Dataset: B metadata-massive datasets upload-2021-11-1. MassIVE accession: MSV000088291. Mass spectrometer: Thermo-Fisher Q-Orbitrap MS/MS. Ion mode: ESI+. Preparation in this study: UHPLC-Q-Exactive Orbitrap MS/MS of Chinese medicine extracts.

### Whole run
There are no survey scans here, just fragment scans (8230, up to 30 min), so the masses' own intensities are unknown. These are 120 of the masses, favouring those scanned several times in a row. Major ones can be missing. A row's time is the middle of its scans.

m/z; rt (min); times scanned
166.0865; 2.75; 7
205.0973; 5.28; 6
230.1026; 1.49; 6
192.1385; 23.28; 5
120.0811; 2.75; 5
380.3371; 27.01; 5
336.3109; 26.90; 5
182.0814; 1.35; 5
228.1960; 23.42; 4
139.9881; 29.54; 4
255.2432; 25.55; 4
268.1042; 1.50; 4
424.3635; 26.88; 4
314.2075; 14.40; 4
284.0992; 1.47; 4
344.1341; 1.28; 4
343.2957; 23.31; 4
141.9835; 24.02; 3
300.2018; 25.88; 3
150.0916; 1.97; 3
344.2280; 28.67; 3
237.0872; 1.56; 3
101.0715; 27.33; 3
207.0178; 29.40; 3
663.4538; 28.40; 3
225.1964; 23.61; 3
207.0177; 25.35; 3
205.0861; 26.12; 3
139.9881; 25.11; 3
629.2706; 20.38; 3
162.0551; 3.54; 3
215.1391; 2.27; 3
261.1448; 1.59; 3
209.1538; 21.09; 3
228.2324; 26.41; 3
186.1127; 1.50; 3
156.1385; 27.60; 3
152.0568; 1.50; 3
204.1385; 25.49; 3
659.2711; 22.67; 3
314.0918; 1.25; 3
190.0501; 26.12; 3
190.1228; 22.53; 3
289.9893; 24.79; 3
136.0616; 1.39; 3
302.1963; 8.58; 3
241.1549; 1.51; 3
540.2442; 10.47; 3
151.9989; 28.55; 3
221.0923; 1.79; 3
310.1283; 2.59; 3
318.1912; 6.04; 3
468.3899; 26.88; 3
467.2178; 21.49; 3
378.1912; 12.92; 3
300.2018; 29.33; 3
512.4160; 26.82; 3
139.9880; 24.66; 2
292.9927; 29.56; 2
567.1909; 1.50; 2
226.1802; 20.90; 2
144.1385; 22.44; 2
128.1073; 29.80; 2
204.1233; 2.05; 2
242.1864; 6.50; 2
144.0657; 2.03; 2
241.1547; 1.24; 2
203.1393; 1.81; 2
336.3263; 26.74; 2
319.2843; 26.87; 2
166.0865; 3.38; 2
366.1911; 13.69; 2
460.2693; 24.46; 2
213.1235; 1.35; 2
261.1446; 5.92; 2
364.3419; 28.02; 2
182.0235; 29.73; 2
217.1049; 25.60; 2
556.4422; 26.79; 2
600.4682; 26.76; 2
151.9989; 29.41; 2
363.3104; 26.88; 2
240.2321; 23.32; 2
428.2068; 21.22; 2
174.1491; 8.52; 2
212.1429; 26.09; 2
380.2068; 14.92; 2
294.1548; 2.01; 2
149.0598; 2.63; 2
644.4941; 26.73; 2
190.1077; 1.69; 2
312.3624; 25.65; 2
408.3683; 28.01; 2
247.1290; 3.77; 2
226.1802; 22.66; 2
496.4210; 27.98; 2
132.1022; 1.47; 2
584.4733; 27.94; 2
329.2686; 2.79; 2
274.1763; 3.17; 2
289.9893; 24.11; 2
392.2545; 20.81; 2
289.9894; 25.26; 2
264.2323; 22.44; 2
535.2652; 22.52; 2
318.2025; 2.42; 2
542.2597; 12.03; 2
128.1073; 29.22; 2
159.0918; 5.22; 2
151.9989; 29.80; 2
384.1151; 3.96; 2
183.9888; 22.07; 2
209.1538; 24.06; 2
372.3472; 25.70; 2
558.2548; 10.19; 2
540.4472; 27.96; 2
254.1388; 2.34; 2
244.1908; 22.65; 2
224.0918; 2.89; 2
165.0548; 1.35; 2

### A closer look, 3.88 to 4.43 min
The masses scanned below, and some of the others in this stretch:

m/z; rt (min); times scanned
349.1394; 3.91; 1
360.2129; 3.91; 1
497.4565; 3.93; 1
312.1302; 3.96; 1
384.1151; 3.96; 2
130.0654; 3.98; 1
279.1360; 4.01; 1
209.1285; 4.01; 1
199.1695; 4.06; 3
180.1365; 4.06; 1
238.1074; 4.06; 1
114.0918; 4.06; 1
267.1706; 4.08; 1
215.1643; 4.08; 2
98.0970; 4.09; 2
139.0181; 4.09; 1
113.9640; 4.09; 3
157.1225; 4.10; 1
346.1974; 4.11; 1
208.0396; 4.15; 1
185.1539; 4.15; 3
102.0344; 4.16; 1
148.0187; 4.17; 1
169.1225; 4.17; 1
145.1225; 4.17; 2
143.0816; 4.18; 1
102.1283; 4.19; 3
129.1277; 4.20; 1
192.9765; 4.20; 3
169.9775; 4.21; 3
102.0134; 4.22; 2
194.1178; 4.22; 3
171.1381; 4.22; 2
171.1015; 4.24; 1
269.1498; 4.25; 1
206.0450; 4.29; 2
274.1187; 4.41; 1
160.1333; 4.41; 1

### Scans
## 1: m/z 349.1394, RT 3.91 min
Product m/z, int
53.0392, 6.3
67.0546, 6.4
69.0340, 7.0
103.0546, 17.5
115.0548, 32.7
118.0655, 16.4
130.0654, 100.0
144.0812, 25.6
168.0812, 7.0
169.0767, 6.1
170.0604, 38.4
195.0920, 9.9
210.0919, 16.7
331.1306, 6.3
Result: Tentative composition C17H21N2O6+. Confidence 0.61.
Peak assignments:
  53.0392 = C4H5+
  67.0546 = C5H7+
  69.0340 = C4H5O+
  103.0546 = C8H7+
  115.0548 = C9H7+
  118.0655 = C8H8N+
  130.0654 = C9H8N+
  144.0812 = C10H10N+
  168.0812 = C12H10N+
  169.0767 = C11H9N2+
  170.0604 = C11H8NO+
  195.0920 = C13H11N2+
  210.0919 = C14H12NO+
  331.1306 = C17H19N2O5+

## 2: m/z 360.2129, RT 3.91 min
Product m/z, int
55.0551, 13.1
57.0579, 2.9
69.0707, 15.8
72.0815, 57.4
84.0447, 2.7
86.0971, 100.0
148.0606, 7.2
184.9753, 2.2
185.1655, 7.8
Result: Tentatively Ile-Val-Glu, CCC(C)C(N)C(=O)NC(C(=O)NC(CCC(=O)O)C(=O)O)C(C)C or a related isomer (C16H29N3O6, [M+H]+). Confidence 0.52. Likely class: Polypeptides.
Peak assignments:
  55.0551 = C4H7+
  69.0707 = C5H9+
  72.0815 = C4H10N+
  86.0971 = C5H12N+
  148.0606 = C5H10NO4+
  185.1655 = C10H21N2O+
Chance of each structure for C16H29N3O6 [M+H]+:
  0.29 Ile-Val-Glu, CCC(C)C(N)C(=O)NC(C(=O)NC(CCC(=O)O)C(=O)O)C(C)C
  0.06 Leu-Val-Glu, CC(C)CC(N)C(=O)NC(C(=O)NC(CCC(=O)O)C(=O)O)C(C)C
  0.04 Val-Ile-Glu, CCC(C)C(NC(=O)C(N)C(C)C)C(=O)NC(CCC(=O)O)C(=O)O
  0.61 not listed

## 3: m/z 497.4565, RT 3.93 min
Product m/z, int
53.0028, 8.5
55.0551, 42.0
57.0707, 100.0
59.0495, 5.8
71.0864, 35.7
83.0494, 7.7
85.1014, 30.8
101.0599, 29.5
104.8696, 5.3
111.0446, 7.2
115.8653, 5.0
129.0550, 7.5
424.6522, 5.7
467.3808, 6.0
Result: Tentative composition C31H61O4+. Confidence 0.81. Likely class: Fatty Acyls.
Peak assignments:
  53.0028 = C3HO+
  55.0551 = C4H7+
  57.0707 = C4H9+
  59.0495 = C3H7O+
  71.0864 = C5H11+
  83.0494 = C5H7O+
  85.1014 = C6H13+
  101.0599 = C5H9O2+
  111.0446 = C6H7O2+
  129.0550 = C6H9O3+

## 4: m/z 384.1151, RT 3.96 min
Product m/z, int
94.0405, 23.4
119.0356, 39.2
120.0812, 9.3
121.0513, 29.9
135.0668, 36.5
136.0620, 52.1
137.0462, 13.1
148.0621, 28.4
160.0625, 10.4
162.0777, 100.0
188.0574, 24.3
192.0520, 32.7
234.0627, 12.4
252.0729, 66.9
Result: Tentative: S-N6-succinyladenosine (C14H17N5O8, [M+H]+), C(C(=O)O)C(Nc1ncnc2c1ncn2C1OC(CO)C(O)C1O)C(=O)O, or a close isomer. (Nucleosides, nucleotides, and analogues > Purine nucleosides).
Peak assignments:
  119.0356 = C5H3N4+
  121.0513 = C5H5N4+
  135.0668 = C6H7N4+
  136.0620 = C5H6N5+
  148.0621 = C6H6N5+
  162.0777 = C7H8N5+
  188.0574 = C8H6N5O+
  192.0520 = C7H6N5O2+
  234.0627 = C9H8N5O3+
  252.0729 = C9H10N5O4+

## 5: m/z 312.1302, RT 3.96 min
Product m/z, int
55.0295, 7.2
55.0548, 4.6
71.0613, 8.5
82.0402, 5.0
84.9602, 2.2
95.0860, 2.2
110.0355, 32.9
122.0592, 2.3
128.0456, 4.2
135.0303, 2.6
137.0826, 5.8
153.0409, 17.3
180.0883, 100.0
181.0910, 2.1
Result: Level 2: N2,N2-Dimethylguanosine | C12H17N5O5 | [M+H]+ | n1c(N(C)C)[nH]c2c(ncn2C2OC(CO)C(O)C2O)c1=O. Class: Nucleosides, nucleotides, and analogues > Purine nucleosides.
Peak assignments:
  55.0295 = C2H3N2+
  71.0613 = C3H7N2+
  82.0402 = C3H4N3+
  110.0355 = C4H4N3O+
  128.0456 = C4H6N3O2+
  135.0303 = C5H3N4O+
  137.0826 = C6H9N4+
  153.0409 = C5H5N4O2+
  180.0883 = C7H10N5O+ from *n1cnc2c(=O)nc(N(C)C)[nH]c21

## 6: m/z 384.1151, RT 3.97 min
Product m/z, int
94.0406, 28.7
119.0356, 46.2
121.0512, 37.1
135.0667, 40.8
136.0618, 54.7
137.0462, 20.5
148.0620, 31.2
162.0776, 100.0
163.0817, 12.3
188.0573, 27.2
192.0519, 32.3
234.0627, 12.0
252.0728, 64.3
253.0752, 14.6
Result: C14H17N5O8, [M+H]+: S-N6-succinyladenosine or an isomer (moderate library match). c12ncn(C3OC(CO)C(O)C3O)c1ncnc2NC(CC(=O)O)C(=O)O. Compound class: Purine nucleosides.
Peak assignments:
  119.0356 = C5H3N4+
  121.0512 = C5H5N4+
  135.0667 = C6H7N4+
  136.0618 = C5H6N5+
  148.0620 = C6H6N5+
  162.0776 = C7H8N5+
  188.0573 = C8H6N5O+
  192.0519 = C7H6N5O2+
  234.0627 = C9H8N5O3+
  252.0728 = C9H10N5O4+

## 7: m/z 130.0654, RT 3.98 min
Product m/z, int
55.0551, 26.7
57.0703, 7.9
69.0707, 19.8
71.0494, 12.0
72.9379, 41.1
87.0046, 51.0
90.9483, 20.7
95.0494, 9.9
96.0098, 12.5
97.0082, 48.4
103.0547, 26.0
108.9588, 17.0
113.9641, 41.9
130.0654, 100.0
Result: Tentative composition C9H8N+. The call may need more than this one scan. Much of the strong signal is not assigned to this ion.

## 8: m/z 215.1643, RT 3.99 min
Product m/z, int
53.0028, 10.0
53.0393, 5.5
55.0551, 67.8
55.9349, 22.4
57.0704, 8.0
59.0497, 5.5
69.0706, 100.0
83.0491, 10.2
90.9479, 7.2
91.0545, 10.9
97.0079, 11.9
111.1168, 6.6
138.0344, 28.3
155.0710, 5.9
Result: The ion is C12H23O3+. Confidence 0.98.
Peak assignments:
  53.0028 = C3HO+
  53.0393 = C4H5+
  55.0551 = C4H7+
  57.0704 = C4H9+
  59.0497 = C3H7O+
  69.0706 = C5H9+
  83.0491 = C5H7O+
  91.0545 = C7H7+
  111.1168 = C8H15+

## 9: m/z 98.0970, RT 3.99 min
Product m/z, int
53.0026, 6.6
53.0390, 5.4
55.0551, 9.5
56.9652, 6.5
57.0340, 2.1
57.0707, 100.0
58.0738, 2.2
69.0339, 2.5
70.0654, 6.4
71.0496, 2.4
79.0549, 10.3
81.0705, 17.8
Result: The ion is C6H12N+. Confidence 0.91.
Peak assignments:
  53.0390 = C4H5+
  55.0551 = C4H7+
  57.0707 = C4H9+
  70.0654 = C4H8N+
  81.0705 = C6H9+

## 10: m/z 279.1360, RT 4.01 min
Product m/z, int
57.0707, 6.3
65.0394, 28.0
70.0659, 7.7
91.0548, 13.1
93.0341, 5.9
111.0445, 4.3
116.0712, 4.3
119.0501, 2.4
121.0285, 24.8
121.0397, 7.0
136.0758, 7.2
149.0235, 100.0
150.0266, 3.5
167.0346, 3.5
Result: By mass alone: 136.0758 C8H10NO+, 121.0397 C6H5N2O+, 93.0341 C6H5O+, 91.0548 C7H7+. Tentative formulas, best first: C12H24O5P+, score 0.45. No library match.

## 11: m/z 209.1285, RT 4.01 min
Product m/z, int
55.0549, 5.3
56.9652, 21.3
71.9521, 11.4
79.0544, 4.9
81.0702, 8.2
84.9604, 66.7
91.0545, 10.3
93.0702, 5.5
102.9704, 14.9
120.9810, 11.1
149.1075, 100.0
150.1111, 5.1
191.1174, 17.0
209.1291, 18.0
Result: The ion is C11H17N2O2+.

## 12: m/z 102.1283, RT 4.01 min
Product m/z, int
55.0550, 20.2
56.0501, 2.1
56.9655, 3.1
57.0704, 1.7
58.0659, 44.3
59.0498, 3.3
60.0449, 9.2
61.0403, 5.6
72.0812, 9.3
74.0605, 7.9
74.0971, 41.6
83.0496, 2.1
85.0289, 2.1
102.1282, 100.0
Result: Precursor loses C2H4 to 74.0971. By mass alone: 72.0812 C4H10N+. Formula: undetermined. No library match.

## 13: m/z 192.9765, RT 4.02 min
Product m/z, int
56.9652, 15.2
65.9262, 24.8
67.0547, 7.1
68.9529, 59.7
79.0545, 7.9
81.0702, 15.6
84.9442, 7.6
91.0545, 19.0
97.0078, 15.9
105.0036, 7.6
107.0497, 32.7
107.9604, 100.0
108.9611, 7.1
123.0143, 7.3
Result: Formula: undetermined. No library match.

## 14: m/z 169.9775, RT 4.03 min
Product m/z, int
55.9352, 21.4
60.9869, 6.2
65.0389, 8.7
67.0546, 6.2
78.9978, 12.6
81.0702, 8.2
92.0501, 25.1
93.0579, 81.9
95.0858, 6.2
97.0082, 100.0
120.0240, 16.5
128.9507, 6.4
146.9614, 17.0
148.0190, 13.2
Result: Formula: undetermined. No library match.

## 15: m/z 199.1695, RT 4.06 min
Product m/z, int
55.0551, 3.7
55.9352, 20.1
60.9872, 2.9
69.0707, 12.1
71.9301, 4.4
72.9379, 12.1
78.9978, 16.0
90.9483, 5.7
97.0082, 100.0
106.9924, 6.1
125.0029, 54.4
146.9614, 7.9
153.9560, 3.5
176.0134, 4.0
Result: Tentative composition C12H23O2+. The call may need more than this one scan. Much of the strong signal is not assigned to this ion.

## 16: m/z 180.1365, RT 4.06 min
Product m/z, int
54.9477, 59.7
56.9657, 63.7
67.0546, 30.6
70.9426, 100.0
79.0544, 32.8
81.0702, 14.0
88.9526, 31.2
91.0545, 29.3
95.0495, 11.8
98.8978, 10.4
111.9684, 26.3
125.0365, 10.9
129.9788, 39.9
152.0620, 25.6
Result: By mass alone: 79.0544 C6H7+. Formula: undetermined. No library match.

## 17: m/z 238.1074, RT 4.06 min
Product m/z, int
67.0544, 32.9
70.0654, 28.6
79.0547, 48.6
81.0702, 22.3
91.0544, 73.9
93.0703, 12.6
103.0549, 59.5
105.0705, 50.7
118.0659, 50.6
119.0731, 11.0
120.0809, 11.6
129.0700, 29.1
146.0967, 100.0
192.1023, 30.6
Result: Tentatively 1-carboxyethylphenylalanine, CC(NC(Cc1ccccc1)C(=O)O)C(=O)O or a related isomer (C12H15NO4, [M+H]+). Confidence 0.61. Likely class: Carboxylic acids and derivatives.
Peak assignments:
  67.0544 = C5H7+
  70.0654 = C4H8N+
  79.0547 = C6H7+
  81.0702 = C6H9+
  91.0544 = C7H7+
  93.0703 = C7H9+
  103.0549 = C8H7+
  105.0705 = C8H9+
  118.0659 = C8H8N+
  119.0731 = C8H9N+•
  120.0809 = C8H10N+
  129.0700 = C10H9+
  146.0967 = C10H12N+
  192.1023 = C11H14NO2+
Chance of each structure for C12H15NO4 [M+H]+:
  0.26 1-carboxyethylphenylalanine, CC(NC(Cc1ccccc1)C(=O)O)C(=O)O
  0.74 not listed

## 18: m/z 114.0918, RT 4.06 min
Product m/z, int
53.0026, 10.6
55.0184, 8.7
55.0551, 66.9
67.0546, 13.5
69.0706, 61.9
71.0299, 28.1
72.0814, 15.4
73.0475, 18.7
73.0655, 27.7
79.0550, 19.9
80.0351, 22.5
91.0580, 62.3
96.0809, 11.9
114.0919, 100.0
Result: The ion is C6H12NO+. Confidence 0.99.
Peak assignments:
  53.0026 = C3HO+
  55.0184 = C3H3O+
  55.0551 = C4H7+
  67.0546 = C5H7+
  69.0706 = C5H9+
  72.0814 = C4H10N+
  73.0655 = C4H9O+
  79.0550 = C6H7+
  96.0809 = C6H10N+
  114.0919 = C6H12NO+ (precursor)

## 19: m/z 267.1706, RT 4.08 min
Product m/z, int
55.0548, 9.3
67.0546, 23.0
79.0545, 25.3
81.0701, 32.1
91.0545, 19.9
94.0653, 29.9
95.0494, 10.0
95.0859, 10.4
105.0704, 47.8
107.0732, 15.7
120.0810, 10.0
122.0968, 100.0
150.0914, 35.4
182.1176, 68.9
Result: Ion C14H23N2O3+, likely [M+H]+ of C14H22N2O3; structure open. Confidence 0.74.
Peak assignments:
  55.0548 = C4H7+
  67.0546 = C5H7+
  79.0545 = C6H7+
  81.0701 = C6H9+
  91.0545 = C7H7+
  94.0653 = C6H8N+
  95.0494 = C6H7O+
  95.0859 = C7H11+
  105.0704 = C8H9+
  120.0810 = C8H10N+
  122.0968 = C8H12N+
  150.0914 = C9H12NO+
  182.1176 = C10H16NO2+

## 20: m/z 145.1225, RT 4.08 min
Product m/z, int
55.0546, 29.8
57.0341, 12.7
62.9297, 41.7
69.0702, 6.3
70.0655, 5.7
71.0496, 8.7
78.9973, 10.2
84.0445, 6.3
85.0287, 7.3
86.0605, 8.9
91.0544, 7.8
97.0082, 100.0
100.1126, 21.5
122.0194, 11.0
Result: Ion C8H17O2+, likely [M+H]+ of C8H16O2; structure open. Much of the strong signal is not assigned to this ion.

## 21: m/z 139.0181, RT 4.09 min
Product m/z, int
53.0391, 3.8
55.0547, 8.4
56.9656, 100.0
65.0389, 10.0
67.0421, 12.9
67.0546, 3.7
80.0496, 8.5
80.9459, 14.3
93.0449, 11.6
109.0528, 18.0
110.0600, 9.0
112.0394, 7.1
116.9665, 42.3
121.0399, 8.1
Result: By mass alone: 93.0449 C5H5N2+, 65.0389 C5H5+, 55.0547 C4H7+. Formula: undetermined. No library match.

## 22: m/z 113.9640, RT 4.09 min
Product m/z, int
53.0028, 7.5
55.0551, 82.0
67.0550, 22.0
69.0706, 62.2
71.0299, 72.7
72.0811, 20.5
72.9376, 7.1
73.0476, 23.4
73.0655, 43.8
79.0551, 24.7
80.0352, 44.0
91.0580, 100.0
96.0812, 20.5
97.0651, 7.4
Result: Formula: undetermined. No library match.

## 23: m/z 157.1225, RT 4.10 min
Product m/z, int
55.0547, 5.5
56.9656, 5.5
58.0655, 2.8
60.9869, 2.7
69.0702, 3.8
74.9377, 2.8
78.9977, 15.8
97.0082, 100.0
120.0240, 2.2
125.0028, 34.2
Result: Tentative composition C9H17O2+. Much of the strong signal is not assigned to this ion.

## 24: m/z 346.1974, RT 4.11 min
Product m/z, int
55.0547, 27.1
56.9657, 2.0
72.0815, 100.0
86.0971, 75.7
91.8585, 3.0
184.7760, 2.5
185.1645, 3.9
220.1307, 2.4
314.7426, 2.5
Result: Ion C15H28N3O6+, likely [M+H]+ of C15H27N3O6; structure open. Confidence 0.98. Likely class: Polypeptides.
Peak assignments:
  55.0547 = C4H7+
  72.0815 = C4H10N+
  86.0971 = C5H12N+

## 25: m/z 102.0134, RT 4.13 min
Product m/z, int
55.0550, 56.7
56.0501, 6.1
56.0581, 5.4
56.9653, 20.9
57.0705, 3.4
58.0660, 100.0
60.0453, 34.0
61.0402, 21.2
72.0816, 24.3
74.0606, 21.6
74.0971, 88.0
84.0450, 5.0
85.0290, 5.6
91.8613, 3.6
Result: Formula: undetermined. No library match.

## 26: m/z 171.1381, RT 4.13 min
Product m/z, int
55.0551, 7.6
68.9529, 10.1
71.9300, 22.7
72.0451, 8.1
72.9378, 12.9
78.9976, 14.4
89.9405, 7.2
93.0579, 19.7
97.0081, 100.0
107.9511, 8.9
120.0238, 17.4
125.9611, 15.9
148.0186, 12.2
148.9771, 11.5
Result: Ion C10H19O2+, likely [M+H]+ of C10H18O2; structure open. Much of the strong signal is not assigned to this ion.

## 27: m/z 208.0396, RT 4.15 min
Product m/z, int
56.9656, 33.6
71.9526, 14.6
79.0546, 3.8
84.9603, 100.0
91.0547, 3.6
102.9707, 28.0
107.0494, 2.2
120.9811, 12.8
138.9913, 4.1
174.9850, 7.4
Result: Reads as inorganic or metal-containing ion. Confidence 0.80.

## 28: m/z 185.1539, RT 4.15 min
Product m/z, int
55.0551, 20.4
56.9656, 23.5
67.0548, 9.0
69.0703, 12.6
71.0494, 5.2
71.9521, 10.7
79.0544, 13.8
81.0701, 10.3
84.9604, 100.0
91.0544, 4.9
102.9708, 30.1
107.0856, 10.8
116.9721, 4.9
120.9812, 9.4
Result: Ion C11H21O2+, likely [M+H]+ of C11H20O2; structure open. Much of the strong signal is not assigned to this ion.

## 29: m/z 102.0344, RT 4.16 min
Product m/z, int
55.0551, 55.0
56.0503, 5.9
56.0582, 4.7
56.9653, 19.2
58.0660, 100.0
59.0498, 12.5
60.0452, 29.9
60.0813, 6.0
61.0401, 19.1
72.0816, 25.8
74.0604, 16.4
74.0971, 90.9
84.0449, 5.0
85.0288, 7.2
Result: Formula: undetermined. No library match.

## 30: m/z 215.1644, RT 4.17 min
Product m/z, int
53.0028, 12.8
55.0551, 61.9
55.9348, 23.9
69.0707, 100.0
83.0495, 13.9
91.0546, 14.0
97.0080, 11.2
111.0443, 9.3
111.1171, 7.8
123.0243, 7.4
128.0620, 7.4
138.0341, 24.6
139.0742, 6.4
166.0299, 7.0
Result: The ion is C12H23O3+. Confidence 0.98.
Peak assignments:
  53.0028 = C3HO+
  55.0551 = C4H7+
  69.0707 = C5H9+
  83.0495 = C5H7O+
  91.0546 = C7H7+
  111.0443 = C6H7O2+
  111.1171 = C8H15+

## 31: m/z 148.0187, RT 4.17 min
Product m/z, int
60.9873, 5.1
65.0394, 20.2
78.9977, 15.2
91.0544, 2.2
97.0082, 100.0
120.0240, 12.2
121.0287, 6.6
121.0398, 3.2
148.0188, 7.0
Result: Tentative composition C11H2N+. Possibly formed in the source.

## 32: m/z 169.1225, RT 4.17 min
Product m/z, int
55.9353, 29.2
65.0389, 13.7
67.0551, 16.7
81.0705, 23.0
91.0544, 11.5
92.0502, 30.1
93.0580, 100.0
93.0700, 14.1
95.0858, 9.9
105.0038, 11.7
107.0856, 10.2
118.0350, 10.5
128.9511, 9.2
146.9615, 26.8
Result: Ion C10H17O2+, likely [M+H]+ of C10H16O2; structure open. Much of the strong signal is not assigned to this ion.

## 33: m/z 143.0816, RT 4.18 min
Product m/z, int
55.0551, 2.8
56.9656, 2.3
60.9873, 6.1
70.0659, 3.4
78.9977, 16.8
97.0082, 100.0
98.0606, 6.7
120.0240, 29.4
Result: Tentative composition C6H11N2O2+. Much of the strong signal is not assigned to this ion.

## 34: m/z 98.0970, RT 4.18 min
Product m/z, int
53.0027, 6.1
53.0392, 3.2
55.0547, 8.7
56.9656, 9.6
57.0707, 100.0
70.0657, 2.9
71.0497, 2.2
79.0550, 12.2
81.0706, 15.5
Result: The ion is C6H12N+. Confidence 0.91.
Peak assignments:
  55.0547 = C4H7+
  57.0707 = C4H9+
  81.0706 = C6H9+

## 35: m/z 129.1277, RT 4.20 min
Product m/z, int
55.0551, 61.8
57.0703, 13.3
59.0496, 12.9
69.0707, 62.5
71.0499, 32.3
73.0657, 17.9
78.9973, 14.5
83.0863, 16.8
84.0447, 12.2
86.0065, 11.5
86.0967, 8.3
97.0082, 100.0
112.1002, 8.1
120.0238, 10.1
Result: Ion C8H17O+, likely [M+H]+ of C8H16O; structure open. Confidence 0.95. Likely class: Organooxygen compounds.
Peak assignments:
  55.0551 = C4H7+
  57.0703 = C4H9+
  59.0496 = C3H7O+
  69.0707 = C5H9+
  71.0499 = C4H7O+
  73.0657 = C4H9O+
  83.0863 = C6H11+
Chance of each structure for C8H16O [M+H]+:
  0.15 CC(C)=CCCC(C)O
  0.11 2-Ethylhexanal, CCCCC(C=O)CC
  0.11 1-Octen-3-ol, C=CC(O)CCCCC
  0.05 3,5-dimethylhex-1-en-3-ol, C=CC(C)(O)CC(C)C
  0.58 not listed

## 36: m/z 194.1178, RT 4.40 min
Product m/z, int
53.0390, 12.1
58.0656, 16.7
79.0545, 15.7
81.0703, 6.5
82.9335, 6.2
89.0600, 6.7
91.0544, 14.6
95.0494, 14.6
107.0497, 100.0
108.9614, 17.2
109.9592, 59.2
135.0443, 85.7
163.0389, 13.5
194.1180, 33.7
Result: Ion C11H16NO2+, likely [M+H]+ of C11H15NO2; structure open. Confidence 0.94.
Peak assignments:
  53.0390 = C4H5+
  58.0656 = C3H8N+
  79.0545 = C6H7+
  81.0703 = C6H9+
  91.0544 = C7H7+
  95.0494 = C6H7O+
  107.0497 = C7H7O+
  135.0443 = C8H7O2+
  194.1180 = C11H16NO2+ (precursor)

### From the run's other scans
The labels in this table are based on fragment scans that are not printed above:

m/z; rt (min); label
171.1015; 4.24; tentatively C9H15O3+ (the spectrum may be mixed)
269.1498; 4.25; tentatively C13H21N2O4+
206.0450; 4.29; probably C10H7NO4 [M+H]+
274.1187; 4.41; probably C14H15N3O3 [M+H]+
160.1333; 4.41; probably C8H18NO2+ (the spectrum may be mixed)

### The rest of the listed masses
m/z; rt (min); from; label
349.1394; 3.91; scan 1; tentatively C17H21N2O6+
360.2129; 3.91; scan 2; tentatively Ile-Val-Glu or an isomer, C16H29N3O6 [M+H]+
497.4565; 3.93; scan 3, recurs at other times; tentatively C31H61O4+ (perhaps background, or a peak's tail)
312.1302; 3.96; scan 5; putatively N2,N2-Dimethylguanosine, C12H17N5O5 [M+H]+
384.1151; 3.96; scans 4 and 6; tentatively S-N6-succinyladenosine or an isomer, C14H17N5O8 [M+H]+
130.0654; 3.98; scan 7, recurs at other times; tentatively C9H8N+ (the spectrum may be mixed) (perhaps background, or a peak's tail)
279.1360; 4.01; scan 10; not assigned
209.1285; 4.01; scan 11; probably C11H17N2O2+
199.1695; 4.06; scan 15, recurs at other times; tentatively C12H23O2+ (the spectrum may be mixed) (perhaps background, or a peak's tail)
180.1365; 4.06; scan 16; not assigned
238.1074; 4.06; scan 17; tentatively 1-carboxyethylphenylalanine or an isomer, C12H15NO4 [M+H]+
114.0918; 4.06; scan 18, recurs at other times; C6H12NO+ (perhaps background, or a peak's tail)
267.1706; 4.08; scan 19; probably C14H22N2O3 [M+H]+
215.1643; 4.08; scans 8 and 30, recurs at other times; C12H23O3+ (perhaps background, or a peak's tail)
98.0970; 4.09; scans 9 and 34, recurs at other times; C6H12N+ (perhaps background, or a peak's tail)
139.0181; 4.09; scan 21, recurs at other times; not assigned (perhaps background, or a peak's tail)
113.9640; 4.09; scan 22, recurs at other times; not assigned (perhaps background, or a peak's tail)
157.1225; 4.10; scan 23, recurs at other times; tentatively C9H17O2+ (the spectrum may be mixed) (perhaps background, or a peak's tail)
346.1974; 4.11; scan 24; probably C15H27N3O6 [M+H]+
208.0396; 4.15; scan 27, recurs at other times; probably an inorganic or metal-containing ion (perhaps background, or a peak's tail)
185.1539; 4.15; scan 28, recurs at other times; probably C11H20O2 [M+H]+ (the spectrum may be mixed) (perhaps background, or a peak's tail)
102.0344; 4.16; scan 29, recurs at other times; not assigned (perhaps background, or a peak's tail)
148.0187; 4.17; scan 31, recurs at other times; tentatively C11H2N+ (perhaps background, or a peak's tail)
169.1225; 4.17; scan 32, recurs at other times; probably C10H16O2 [M+H]+ (the spectrum may be mixed) (perhaps background, or a peak's tail)
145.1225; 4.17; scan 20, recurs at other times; probably C8H16O2 [M+H]+ (the spectrum may be mixed) (perhaps background, or a peak's tail)
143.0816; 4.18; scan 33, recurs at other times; tentatively C6H11N2O2+ (the spectrum may be mixed) (perhaps background, or a peak's tail)
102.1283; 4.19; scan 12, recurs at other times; not assigned (perhaps background, or a peak's tail)
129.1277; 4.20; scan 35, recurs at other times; probably C8H16O [M+H]+ (perhaps background, or a peak's tail)
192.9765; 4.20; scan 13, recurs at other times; not assigned (perhaps background, or a peak's tail)
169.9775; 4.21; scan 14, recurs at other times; not assigned (perhaps background, or a peak's tail)
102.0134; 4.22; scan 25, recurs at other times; not assigned (perhaps background, or a peak's tail)
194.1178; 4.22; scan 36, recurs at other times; probably C11H15NO2 [M+H]+ (perhaps background, or a peak's tail)
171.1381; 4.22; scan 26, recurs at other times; probably C10H18O2 [M+H]+ (the spectrum may be mixed) (perhaps background, or a peak's tail)